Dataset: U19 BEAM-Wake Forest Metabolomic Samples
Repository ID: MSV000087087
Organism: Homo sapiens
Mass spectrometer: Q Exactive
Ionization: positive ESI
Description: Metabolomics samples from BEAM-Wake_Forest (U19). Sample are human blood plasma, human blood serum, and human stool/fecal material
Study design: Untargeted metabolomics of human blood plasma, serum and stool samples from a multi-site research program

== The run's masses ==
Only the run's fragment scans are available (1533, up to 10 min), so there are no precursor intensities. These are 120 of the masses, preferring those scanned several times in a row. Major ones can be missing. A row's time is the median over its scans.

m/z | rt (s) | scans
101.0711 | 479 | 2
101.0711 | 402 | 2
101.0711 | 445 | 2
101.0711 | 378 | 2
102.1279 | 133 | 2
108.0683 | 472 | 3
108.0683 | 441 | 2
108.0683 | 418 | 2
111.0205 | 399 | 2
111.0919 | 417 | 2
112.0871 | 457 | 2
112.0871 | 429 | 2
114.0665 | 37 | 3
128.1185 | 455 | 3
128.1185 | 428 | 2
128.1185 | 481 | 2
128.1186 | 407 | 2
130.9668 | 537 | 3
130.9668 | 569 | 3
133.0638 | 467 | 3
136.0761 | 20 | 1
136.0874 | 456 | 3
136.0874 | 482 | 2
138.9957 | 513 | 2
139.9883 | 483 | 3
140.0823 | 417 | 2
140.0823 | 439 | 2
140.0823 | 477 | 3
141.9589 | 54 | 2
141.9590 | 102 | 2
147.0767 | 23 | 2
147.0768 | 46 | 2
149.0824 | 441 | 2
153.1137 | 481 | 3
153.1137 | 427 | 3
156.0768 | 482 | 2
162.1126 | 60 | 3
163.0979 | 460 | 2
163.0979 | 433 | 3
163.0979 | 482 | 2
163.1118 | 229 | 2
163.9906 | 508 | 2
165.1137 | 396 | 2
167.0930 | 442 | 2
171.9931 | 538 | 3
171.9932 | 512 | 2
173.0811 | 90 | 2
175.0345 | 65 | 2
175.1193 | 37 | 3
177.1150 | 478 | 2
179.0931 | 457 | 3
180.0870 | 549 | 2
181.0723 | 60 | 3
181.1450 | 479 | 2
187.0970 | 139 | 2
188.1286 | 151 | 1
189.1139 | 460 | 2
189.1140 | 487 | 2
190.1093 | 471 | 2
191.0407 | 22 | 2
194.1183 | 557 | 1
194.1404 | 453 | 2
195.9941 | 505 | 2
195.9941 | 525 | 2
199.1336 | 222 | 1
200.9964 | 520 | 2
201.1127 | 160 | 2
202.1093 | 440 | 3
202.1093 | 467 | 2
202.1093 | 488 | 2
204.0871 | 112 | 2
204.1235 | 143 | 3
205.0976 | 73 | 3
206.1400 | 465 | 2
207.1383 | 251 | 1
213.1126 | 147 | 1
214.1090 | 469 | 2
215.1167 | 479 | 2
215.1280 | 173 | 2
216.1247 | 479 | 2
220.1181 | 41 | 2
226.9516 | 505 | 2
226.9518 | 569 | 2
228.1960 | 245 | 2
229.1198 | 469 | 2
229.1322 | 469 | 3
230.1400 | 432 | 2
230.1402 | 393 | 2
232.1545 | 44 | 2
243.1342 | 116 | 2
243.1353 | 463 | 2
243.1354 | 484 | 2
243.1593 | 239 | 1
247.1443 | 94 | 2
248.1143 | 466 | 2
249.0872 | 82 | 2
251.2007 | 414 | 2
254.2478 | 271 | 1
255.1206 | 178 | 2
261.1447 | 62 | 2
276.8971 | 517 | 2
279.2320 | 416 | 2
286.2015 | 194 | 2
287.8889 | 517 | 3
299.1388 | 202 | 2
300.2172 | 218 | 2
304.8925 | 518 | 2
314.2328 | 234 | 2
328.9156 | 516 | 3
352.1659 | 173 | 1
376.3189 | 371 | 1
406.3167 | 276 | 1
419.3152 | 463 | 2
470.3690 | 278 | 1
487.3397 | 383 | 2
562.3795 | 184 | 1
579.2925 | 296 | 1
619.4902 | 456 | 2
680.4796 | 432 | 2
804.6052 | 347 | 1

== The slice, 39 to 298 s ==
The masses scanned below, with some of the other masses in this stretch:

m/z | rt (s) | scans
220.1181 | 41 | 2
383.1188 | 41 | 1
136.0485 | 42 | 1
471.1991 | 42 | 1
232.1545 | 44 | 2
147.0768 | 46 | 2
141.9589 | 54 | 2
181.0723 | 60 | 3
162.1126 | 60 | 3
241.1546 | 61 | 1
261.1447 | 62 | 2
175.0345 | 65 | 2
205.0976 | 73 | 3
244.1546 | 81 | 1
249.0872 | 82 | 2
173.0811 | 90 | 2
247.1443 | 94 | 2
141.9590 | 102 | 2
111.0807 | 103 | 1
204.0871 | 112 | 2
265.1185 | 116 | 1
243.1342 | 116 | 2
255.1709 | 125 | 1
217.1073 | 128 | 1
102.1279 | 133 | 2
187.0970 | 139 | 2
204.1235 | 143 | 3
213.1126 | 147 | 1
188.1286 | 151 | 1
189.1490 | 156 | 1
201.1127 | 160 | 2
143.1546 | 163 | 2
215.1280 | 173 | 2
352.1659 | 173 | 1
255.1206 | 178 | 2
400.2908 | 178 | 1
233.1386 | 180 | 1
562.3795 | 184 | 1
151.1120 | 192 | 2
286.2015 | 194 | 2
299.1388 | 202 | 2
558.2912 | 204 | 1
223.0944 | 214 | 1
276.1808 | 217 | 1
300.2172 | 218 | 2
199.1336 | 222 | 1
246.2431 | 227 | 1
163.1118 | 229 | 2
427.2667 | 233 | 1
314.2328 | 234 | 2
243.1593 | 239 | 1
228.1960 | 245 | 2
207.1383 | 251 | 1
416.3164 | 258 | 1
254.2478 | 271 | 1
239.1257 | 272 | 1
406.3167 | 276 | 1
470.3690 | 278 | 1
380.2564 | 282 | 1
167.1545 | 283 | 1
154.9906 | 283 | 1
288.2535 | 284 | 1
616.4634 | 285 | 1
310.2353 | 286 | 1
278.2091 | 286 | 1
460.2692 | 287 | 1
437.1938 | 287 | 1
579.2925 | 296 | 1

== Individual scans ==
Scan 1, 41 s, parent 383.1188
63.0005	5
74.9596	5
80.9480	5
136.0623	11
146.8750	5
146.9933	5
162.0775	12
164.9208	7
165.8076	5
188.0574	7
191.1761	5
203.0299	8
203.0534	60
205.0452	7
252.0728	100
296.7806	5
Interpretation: [2M+Na]+ of C7H8N4O2; best candidate, uncertain: Theobromine, Cn1cnc2c1c(=O)[nH]c(=O)n2C. This ion alone may not settle the call.
Fragment ions: 136.0623: C5H6N5+ | 162.0775: C7H8N5+ | 188.0574: C8H6N5O+ loss of C6H10N3NaO3 | 252.0728: C9H10N5O4+ loss of C5H6N3Na

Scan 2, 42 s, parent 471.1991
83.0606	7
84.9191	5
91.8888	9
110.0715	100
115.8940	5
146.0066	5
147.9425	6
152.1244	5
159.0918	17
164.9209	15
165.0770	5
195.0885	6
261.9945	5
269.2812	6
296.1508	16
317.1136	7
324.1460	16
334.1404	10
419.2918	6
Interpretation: Likely NC(Cc1cnc[nH]1)C(=O)NC(Cc1c[nH]c2ccccc12)C(=O)NC(CCC(=O)O)C(=O)O or a close isomer (C22H26N6O6, [M+H]+).
Fragment ions: 83.0606: C4H7N2+ | 110.0715: C5H8N3+ | 159.0918: C10H11N2+ | 195.0885: C8H11N4O2+ | 317.1136: C16H17N2O5+ loss of C6H10N4O | 324.1460: C17H18N5O2+ loss of C5H9NO4 | 334.1404: C16H20N3O5+ loss of C6H7N3O

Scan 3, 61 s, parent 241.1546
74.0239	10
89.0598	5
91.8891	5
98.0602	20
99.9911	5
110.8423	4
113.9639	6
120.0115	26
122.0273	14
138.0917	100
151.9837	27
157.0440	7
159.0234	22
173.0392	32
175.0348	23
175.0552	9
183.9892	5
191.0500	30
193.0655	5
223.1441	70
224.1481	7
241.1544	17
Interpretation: Best ion formula, uncertain: C12H21N2O3+.
Fragment ions: 74.0239: C2H4NO2+ loss of C10H17NO | 98.0602: C5H8NO+ loss of C7H13NO2 | 138.0917: C8H12NO+ loss of C4H9NO2 | 223.1441: C12H19N2O2+ loss of H2O | 241.1544: precursor

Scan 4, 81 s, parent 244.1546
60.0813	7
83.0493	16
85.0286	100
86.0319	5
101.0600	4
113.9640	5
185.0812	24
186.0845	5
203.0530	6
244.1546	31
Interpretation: Lipid CAR 5:1 (C12H22NO4, [M]+), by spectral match. Double-bond position and branching are not determined.
Fragment ions: 60.0813: C3H10N+ loss of C9H12O4 | 83.0493: C5H7O+ loss of C7H15NO3 | 85.0286: C4H5O2+ loss of C8H17NO2 | 101.0600: C5H9O2+ loss of C7H13NO2 | 185.0812: C9H13O4+ loss of C3H9N | 244.1546: precursor

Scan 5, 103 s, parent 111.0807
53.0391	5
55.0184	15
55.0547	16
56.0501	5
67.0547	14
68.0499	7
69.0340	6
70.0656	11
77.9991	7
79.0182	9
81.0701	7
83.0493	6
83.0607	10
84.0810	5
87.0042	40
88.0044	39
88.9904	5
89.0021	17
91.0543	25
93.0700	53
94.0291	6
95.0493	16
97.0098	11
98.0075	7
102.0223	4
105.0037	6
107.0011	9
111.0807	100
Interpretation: Precursor loses H2O to 93.0700, C2H4 to 83.0493, CH2O to 81.0701, C4H8 to 55.0184. Low-mass fragments fit 95.0493 C6H7O+, 93.0700 C7H9+, 83.0607 C4H7N2+, 83.0493 C5H7O+, 81.0701 C6H9+, 70.0656 C4H8N+, 69.0340 C4H5O+, 68.0499 C4H6N+, 67.0547 C5H7+, 56.0501 C3H6N+, 55.0547 C4H7+, 55.0184 C3H3O+, 53.0391 C4H5+. Often a marker: 70.0656 (proline immonium); isomers are possible.

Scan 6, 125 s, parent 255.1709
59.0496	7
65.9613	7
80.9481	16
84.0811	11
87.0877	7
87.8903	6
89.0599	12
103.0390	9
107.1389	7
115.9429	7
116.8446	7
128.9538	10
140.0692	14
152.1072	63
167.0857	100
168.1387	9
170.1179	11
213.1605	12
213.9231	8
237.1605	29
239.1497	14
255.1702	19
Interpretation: Composition C13H23N2O3+; not identified further. This scan alone may not settle the call.

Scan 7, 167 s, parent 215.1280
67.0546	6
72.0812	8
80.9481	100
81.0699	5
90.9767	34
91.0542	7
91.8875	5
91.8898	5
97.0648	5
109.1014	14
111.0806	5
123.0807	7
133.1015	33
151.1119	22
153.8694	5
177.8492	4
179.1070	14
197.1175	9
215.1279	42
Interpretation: C11H19O4+; most likely C11H18O4 as [M+H]+. No structure assigned. Some main peaks are unassigned, so the spectrum may be mixed.

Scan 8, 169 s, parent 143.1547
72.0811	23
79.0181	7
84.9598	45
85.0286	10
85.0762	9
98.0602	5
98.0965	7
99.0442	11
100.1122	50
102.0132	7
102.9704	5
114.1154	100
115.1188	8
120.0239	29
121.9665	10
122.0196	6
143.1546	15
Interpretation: C8H19N2+; most likely C8H18N2 as [M+H]+. No structure assigned.
Fragment ions: 72.0811: C4H10N+ loss of C4H9N | 85.0762: C4H9N2+ loss of C4H10 | 98.0965: C6H12N+ loss of C2H7N | 100.1122: C6H14N+ loss of C2H5N | 143.1546: precursor

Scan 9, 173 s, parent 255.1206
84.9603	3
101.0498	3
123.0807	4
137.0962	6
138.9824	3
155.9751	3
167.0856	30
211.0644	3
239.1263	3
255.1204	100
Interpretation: Composition C11H20NaO5+; not identified further. This ion alone may not settle the call.

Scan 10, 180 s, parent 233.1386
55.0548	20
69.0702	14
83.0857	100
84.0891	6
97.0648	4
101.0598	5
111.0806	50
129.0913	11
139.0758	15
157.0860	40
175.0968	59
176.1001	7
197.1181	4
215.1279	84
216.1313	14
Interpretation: Tentatively 8-(3-hydroxypropoxy)-8-oxooctanoic acid, O=C(O)CCCCCCC(=O)OCCCO or a related isomer (C11H20O5, [M+H]+).
Structure candidates for C11H20O5 [M+H]+, most likely first: 8-(3-hydroxypropoxy)-8-oxooctanoic acid, O=C(O)CCCCCCC(=O)OCCCO (0.38) | CC(O)COC(=O)CCCCCCC(=O)O (in silico) (0.04) | something else (0.58)
Fragment ions: 55.0548: C4H7+ loss of C7H14O5 | 69.0702: C5H9+ loss of C6H12O5 | 83.0857: C6H11+ loss of C5H10O5 | 97.0648: C6H9O+ loss of C5H12O4 | 101.0598: C5H9O2+ loss of C6H12O3 | 111.0806: C7H11O+ loss of C4H10O4 | 129.0913: C7H13O2+ loss of C4H8O3 | 139.0758: C8H11O2+ | 157.0860: C8H13O3+ loss of C3H8O2 | 175.0968: C8H15O4+ loss of C3H6O | 197.1181: C11H17O3+ loss of 2 H2O | 215.1279: C11H19O4+ loss of H2O

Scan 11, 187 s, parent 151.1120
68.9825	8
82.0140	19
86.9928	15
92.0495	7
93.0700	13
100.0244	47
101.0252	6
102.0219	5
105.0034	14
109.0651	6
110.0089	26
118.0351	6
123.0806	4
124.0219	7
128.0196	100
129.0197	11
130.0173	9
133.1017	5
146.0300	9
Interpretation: Composition C10H15O+; not identified further. Some main peaks are unassigned, so the spectrum may be mixed.

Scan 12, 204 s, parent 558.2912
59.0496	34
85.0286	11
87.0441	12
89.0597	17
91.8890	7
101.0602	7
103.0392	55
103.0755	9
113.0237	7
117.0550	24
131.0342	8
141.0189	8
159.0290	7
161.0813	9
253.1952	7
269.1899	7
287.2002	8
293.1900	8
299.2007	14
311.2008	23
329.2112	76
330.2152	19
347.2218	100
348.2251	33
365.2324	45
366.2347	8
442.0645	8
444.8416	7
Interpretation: C27H44NO11+; most likely C27H40O11 as [M+NH4]+. No structure assigned.
Structure candidates for C27H40O11 [M+NH4]+, most likely first: Tetrahydroaldosterone-3-glucuronide, CC12CCC(OC3OC(C(=O)O)C(O)C(O)C3O)CC1CCC1C2C2CC3(C(O)O2)C(C(=O)CO)CCC13 (0.16) | CC12CCC(OC3OC(C(=O)O)C(O)C(O)C3O)CC1CCC1C2C(=O)CC2(C)C1CCC2(O)C(=O)CO (0.10) | something else (0.74)
Fragment ions: 59.0496: C3H7O+ | 85.0286: C4H5O2+ | 87.0441: C4H7O2+ | 89.0597: C4H9O2+ | 101.0602: C5H9O2+ | 103.0392: C4H7O3+ | 103.0755: C5H11O2+ | 113.0237: C5H5O3+ | 117.0550: C5H9O3+ | 131.0342: C5H7O4+ | 141.0189: C6H5O4+ | 159.0290: C6H7O5+ | 161.0813: C7H13O4+ | 253.1952: C19H25+ | 269.1899: C19H25O+ | 287.2002: C19H27O2+ | 293.1900: C21H25O+ | 299.2007: C20H27O2+ | 329.2112: C21H29O3+ | 347.2218: C21H31O4+ | 365.2324: C21H33O5+ loss of C6H11NO6

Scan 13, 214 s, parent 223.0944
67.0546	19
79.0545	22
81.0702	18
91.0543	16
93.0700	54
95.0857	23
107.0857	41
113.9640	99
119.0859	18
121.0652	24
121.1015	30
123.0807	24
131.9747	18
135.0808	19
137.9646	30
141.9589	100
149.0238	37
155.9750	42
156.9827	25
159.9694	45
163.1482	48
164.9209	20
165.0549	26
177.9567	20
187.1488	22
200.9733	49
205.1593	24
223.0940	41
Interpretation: Composition C10H16NaO4+; not identified further. This ion alone may not settle the call. Some main peaks are unassigned, so the spectrum may be mixed.

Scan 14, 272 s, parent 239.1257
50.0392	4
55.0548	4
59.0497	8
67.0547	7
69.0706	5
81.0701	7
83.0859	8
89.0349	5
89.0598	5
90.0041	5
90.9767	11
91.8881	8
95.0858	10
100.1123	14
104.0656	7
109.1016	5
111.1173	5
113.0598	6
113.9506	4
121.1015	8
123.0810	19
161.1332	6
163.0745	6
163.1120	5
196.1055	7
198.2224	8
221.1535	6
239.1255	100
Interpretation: Best ion formula, uncertain: C11H20NaO4+. The call may need more than this one scan.
Fragment ions: 55.0548: C4H7+ loss of C7H13NaO4 | 59.0497: C3H7O+ loss of C8H13NaO3 | 67.0547: C5H7+ loss of C6H13NaO4 | 69.0706: C5H9+ loss of C6H11NaO4 | 81.0701: C6H9+ loss of C5H11NaO4 | 83.0859: C6H11+ loss of C5H9NaO4 | 89.0598: C4H9O2+ loss of C7H11NaO2 | 95.0858: C7H11+ loss of C4H9NaO4 | 109.1016: C8H13+ loss of C3H7NaO4 | 111.1173: C8H15+ loss of C3H5NaO4 | 113.0598: C6H9O2+ loss of C5H11NaO2 | 121.1015: C9H13+ | 123.0810: C8H11O+ | 163.1120: C11H15O+ | 239.1255: precursor

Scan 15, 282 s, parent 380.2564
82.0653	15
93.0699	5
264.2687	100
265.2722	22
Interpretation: Likely the lipid SPBP 18:1;O2 (C18H38NO5P, [M+H]+). Some main peaks are unassigned, so the spectrum may be mixed.

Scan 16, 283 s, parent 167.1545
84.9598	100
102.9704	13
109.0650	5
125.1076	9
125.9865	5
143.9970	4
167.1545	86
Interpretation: Best ion formula, uncertain: C10H19N2+. The call may need more than this one scan. Some main peaks are unassigned, so the spectrum may be mixed.

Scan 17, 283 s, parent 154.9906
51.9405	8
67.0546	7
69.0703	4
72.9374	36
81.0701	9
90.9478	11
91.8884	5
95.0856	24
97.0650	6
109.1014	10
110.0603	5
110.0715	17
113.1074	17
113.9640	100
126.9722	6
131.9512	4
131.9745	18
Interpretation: Likely iron adduct ion: FeC4H7N2O+.

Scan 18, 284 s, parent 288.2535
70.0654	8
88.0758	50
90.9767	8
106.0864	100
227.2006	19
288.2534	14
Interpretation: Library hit: Lauryl diethanolamide; C16H33NO3; [M+H]+; CCCCCCCCCCCC(=O)N(CCO)CCO. The spectrum does not place double bonds or branches.
Fragment ions: 70.0654: C4H8N+ | 88.0758: C4H10NO+ | 106.0864: C4H12NO2+ loss of C12H22O | 227.2006: C14H27O2+ loss of C2H7NO | 288.2534: precursor

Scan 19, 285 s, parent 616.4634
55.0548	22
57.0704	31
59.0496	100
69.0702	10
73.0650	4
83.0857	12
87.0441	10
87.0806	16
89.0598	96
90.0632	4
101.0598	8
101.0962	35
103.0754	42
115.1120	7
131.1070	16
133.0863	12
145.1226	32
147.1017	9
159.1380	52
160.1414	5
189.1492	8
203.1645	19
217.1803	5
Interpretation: Tentatively CCCCCCCCCCOCCOCCOCCOCCOCCOCCOCCOCCOCCOCCO or a related isomer (C30H62O11, [M+NH4]+).
Fragment ions: 55.0548: C4H7+ | 57.0704: C4H9+ | 59.0496: C3H7O+ | 69.0702: C5H9+ | 73.0650: C4H9O+ | 83.0857: C6H11+ | 87.0441: C4H7O2+ | 87.0806: C5H11O+ | 89.0598: C4H9O2+ | 101.0598: C5H9O2+ | 101.0962: C6H13O+ | 103.0754: C5H11O2+ | 115.1120: C7H15O+ | 131.1070: C7H15O2+ | 133.0863: C6H13O3+ | 145.1226: C8H17O2+ | 147.1017: C7H15O3+ | 159.1380: C9H19O2+ | 189.1492: C10H21O3+ | 203.1645: C11H23O3+ | 217.1803: C12H25O3+

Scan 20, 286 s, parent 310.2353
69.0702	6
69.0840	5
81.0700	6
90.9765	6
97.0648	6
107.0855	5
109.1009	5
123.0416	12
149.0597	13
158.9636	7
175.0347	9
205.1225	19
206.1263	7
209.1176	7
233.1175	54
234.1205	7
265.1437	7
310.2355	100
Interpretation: Comes out with scan 18, and together they fit one molecule, C16H33NO3, as [M+H]+ there and [M+Na]+ here. The ion is then C16H33NNaO3+.

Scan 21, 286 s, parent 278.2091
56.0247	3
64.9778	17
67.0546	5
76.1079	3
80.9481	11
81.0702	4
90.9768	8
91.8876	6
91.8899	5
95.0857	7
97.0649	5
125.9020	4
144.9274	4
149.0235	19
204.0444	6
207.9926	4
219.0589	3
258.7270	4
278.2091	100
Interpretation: Composition C15H29NNaO2+; not identified further. This ion alone may not settle the call.

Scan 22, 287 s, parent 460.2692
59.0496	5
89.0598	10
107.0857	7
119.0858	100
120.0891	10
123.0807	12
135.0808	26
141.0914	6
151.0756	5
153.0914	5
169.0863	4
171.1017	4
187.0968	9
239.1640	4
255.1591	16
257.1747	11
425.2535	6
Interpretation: Ranked ion formulas (unconfirmed): C26H38NO6+, score 0.72. Assuming C26H38NO6+: assigned ions: 257.1747 C14H25O4+, 255.1591 C14H23O4+, 239.1640 C14H23O3+, 187.0968 C9H15O4+, 171.1017 C9H15O3+, 169.0863 C9H13O3+, 153.0914 C9H13O2+, 151.0756 C9H11O2+, 141.0914 C8H13O2+, 135.0808 C9H11O+, 123.0807 C8H11O+, 119.0858 C9H11+, 107.0857 C8H11+, 59.0496 C3H7O+. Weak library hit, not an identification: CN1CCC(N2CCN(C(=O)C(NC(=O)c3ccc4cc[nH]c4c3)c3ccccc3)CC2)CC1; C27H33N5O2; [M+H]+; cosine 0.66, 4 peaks.

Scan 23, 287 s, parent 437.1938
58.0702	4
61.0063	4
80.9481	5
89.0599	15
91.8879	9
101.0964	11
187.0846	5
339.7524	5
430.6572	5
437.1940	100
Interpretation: Best ion formula, uncertain: C24H30NaO6+. This scan alone may not settle the call.

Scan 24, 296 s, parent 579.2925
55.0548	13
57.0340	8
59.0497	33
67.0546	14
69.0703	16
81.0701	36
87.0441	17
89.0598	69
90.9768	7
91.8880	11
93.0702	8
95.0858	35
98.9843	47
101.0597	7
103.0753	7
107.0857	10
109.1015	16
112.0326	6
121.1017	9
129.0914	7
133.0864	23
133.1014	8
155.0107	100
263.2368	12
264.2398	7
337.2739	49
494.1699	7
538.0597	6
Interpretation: Best ion formula, uncertain: C27H48O11P+.
Fragment ions: 55.0548: C4H7+ | 57.0340: C3H5O+ | 59.0497: C3H7O+ | 67.0546: C5H7+ | 69.0703: C5H9+ | 81.0701: C6H9+ | 87.0441: C4H7O2+ | 89.0598: C4H9O2+ | 93.0702: C7H9+ | 95.0858: C7H11+ | 98.9843: H4O4P+ | 101.0597: C5H9O2+ | 103.0753: C5H11O2+ | 107.0857: C8H11+ | 109.1015: C8H13+ | 121.1017: C9H13+ | 129.0914: C7H13O2+ | 133.0864: C6H13O3+ | 133.1014: C10H13+ | 155.0107: C3H8O5P+ | 263.2368: C18H31O+ | 337.2739: C21H37O3+

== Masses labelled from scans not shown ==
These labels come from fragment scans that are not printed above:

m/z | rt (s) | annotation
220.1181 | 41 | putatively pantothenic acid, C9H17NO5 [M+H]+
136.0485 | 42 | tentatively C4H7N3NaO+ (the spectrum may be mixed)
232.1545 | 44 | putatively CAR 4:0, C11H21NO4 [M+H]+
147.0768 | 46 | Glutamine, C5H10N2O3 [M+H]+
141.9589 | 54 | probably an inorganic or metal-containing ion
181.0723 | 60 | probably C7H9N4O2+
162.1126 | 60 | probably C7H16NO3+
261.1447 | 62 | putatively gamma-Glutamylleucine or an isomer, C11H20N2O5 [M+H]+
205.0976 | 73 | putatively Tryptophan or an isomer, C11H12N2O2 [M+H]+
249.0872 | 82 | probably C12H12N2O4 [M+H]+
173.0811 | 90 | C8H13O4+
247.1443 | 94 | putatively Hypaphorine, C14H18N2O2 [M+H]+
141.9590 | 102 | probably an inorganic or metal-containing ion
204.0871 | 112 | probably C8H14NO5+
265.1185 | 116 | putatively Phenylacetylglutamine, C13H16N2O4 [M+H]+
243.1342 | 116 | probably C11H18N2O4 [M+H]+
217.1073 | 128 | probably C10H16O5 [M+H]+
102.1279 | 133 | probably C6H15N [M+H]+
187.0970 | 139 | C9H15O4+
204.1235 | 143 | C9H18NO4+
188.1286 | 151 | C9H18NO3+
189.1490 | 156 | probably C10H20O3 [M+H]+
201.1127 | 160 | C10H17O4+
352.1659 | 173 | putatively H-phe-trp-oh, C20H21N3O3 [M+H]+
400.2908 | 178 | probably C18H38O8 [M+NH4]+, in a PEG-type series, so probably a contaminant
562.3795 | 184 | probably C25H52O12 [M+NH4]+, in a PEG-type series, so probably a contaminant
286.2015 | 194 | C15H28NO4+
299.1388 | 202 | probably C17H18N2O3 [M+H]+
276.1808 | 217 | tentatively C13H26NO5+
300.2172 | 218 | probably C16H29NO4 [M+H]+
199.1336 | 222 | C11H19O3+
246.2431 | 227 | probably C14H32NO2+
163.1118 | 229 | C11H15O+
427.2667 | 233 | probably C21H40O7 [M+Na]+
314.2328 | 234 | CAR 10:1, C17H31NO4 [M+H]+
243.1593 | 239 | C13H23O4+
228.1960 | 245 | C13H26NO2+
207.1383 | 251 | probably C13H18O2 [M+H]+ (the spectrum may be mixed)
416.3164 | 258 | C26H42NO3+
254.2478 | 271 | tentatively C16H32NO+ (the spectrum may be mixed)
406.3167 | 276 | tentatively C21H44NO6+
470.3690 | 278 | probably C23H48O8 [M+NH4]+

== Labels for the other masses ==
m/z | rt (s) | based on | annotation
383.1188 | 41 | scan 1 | tentatively Theobromine, C7H8N4O2 [2M+Na]+
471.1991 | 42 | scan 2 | likely NC(Cc1cnc[nH]1)C(=O)NC(Cc1c[nH]c2ccccc12)C(=O)NC(CCC(=O)O)C(=O)O or an isomer, C22H26N6O6 [M+H]+
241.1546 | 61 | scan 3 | tentatively C12H21N2O3+
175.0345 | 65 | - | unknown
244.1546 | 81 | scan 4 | putatively CAR 5:1, C12H22NO4 [M]+
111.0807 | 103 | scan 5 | unknown
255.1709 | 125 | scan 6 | probably C13H23N2O3+
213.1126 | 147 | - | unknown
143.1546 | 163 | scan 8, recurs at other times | probably C8H18N2 [M+H]+ (perhaps background, or a peak's tail)
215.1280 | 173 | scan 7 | probably C11H18O4 [M+H]+ (the spectrum may be mixed)
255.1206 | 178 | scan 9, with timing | probably [M+Na]+ of the molecule that gives 233.1386 (tentatively 8-(3-hydroxypropoxy)-8-oxooctanoic acid or an isomer)
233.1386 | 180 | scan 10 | tentatively 8-(3-hydroxypropoxy)-8-oxooctanoic acid or an isomer, C11H20O5 [M+H]+
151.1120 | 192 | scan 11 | probably C10H15O+ (the spectrum may be mixed)
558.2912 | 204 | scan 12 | probably C27H40O11 [M+NH4]+
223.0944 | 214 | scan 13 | probably C10H16NaO4+ (the spectrum may be mixed)
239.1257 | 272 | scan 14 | tentatively C11H20NaO4+
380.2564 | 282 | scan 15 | likely SPBP 18:1;O2, C18H38NO5P [M+H]+ (the spectrum may be mixed)
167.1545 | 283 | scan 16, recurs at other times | tentatively C10H19N2+ (the spectrum may be mixed) (perhaps background, or a peak's tail)
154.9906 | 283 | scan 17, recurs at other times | probably an iron adduct ion (perhaps background, or a peak's tail)
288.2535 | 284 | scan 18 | putatively Lauryl diethanolamide or an isomer, C16H33NO3 [M+H]+, usually a lab contaminant
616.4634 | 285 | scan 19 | tentatively CCCCCCCCCCOCCOCCOCCOCCOCCOCCOCCOCCOCCOCCO or an isomer, C30H62O11 [M+NH4]+, usually a lab contaminant
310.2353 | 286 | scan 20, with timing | probably [M+Na]+ of the molecule that gives 288.2535 (putatively Lauryl diethanolamide or an isomer), usually a lab contaminant
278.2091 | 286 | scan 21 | probably C15H29NNaO2+
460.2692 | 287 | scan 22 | unknown
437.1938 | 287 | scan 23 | tentatively C24H30NaO6+
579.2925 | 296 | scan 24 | tentatively C27H48O11P+

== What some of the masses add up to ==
- At 180 s, 2 masses probably come from one molecule, tentatively 8-(3-hydroxypropoxy)-8-oxooctanoic acid or an isomer (C11H20O5): 233.1386 [M+H]+ and 255.1206 [M+Na]+.
- At 284 s, 2 masses probably come from one molecule, putatively Lauryl diethanolamide or an isomer (C16H33NO3), usually a lab contaminant: 288.2535 [M+H]+ and 310.2353 [M+Na]+.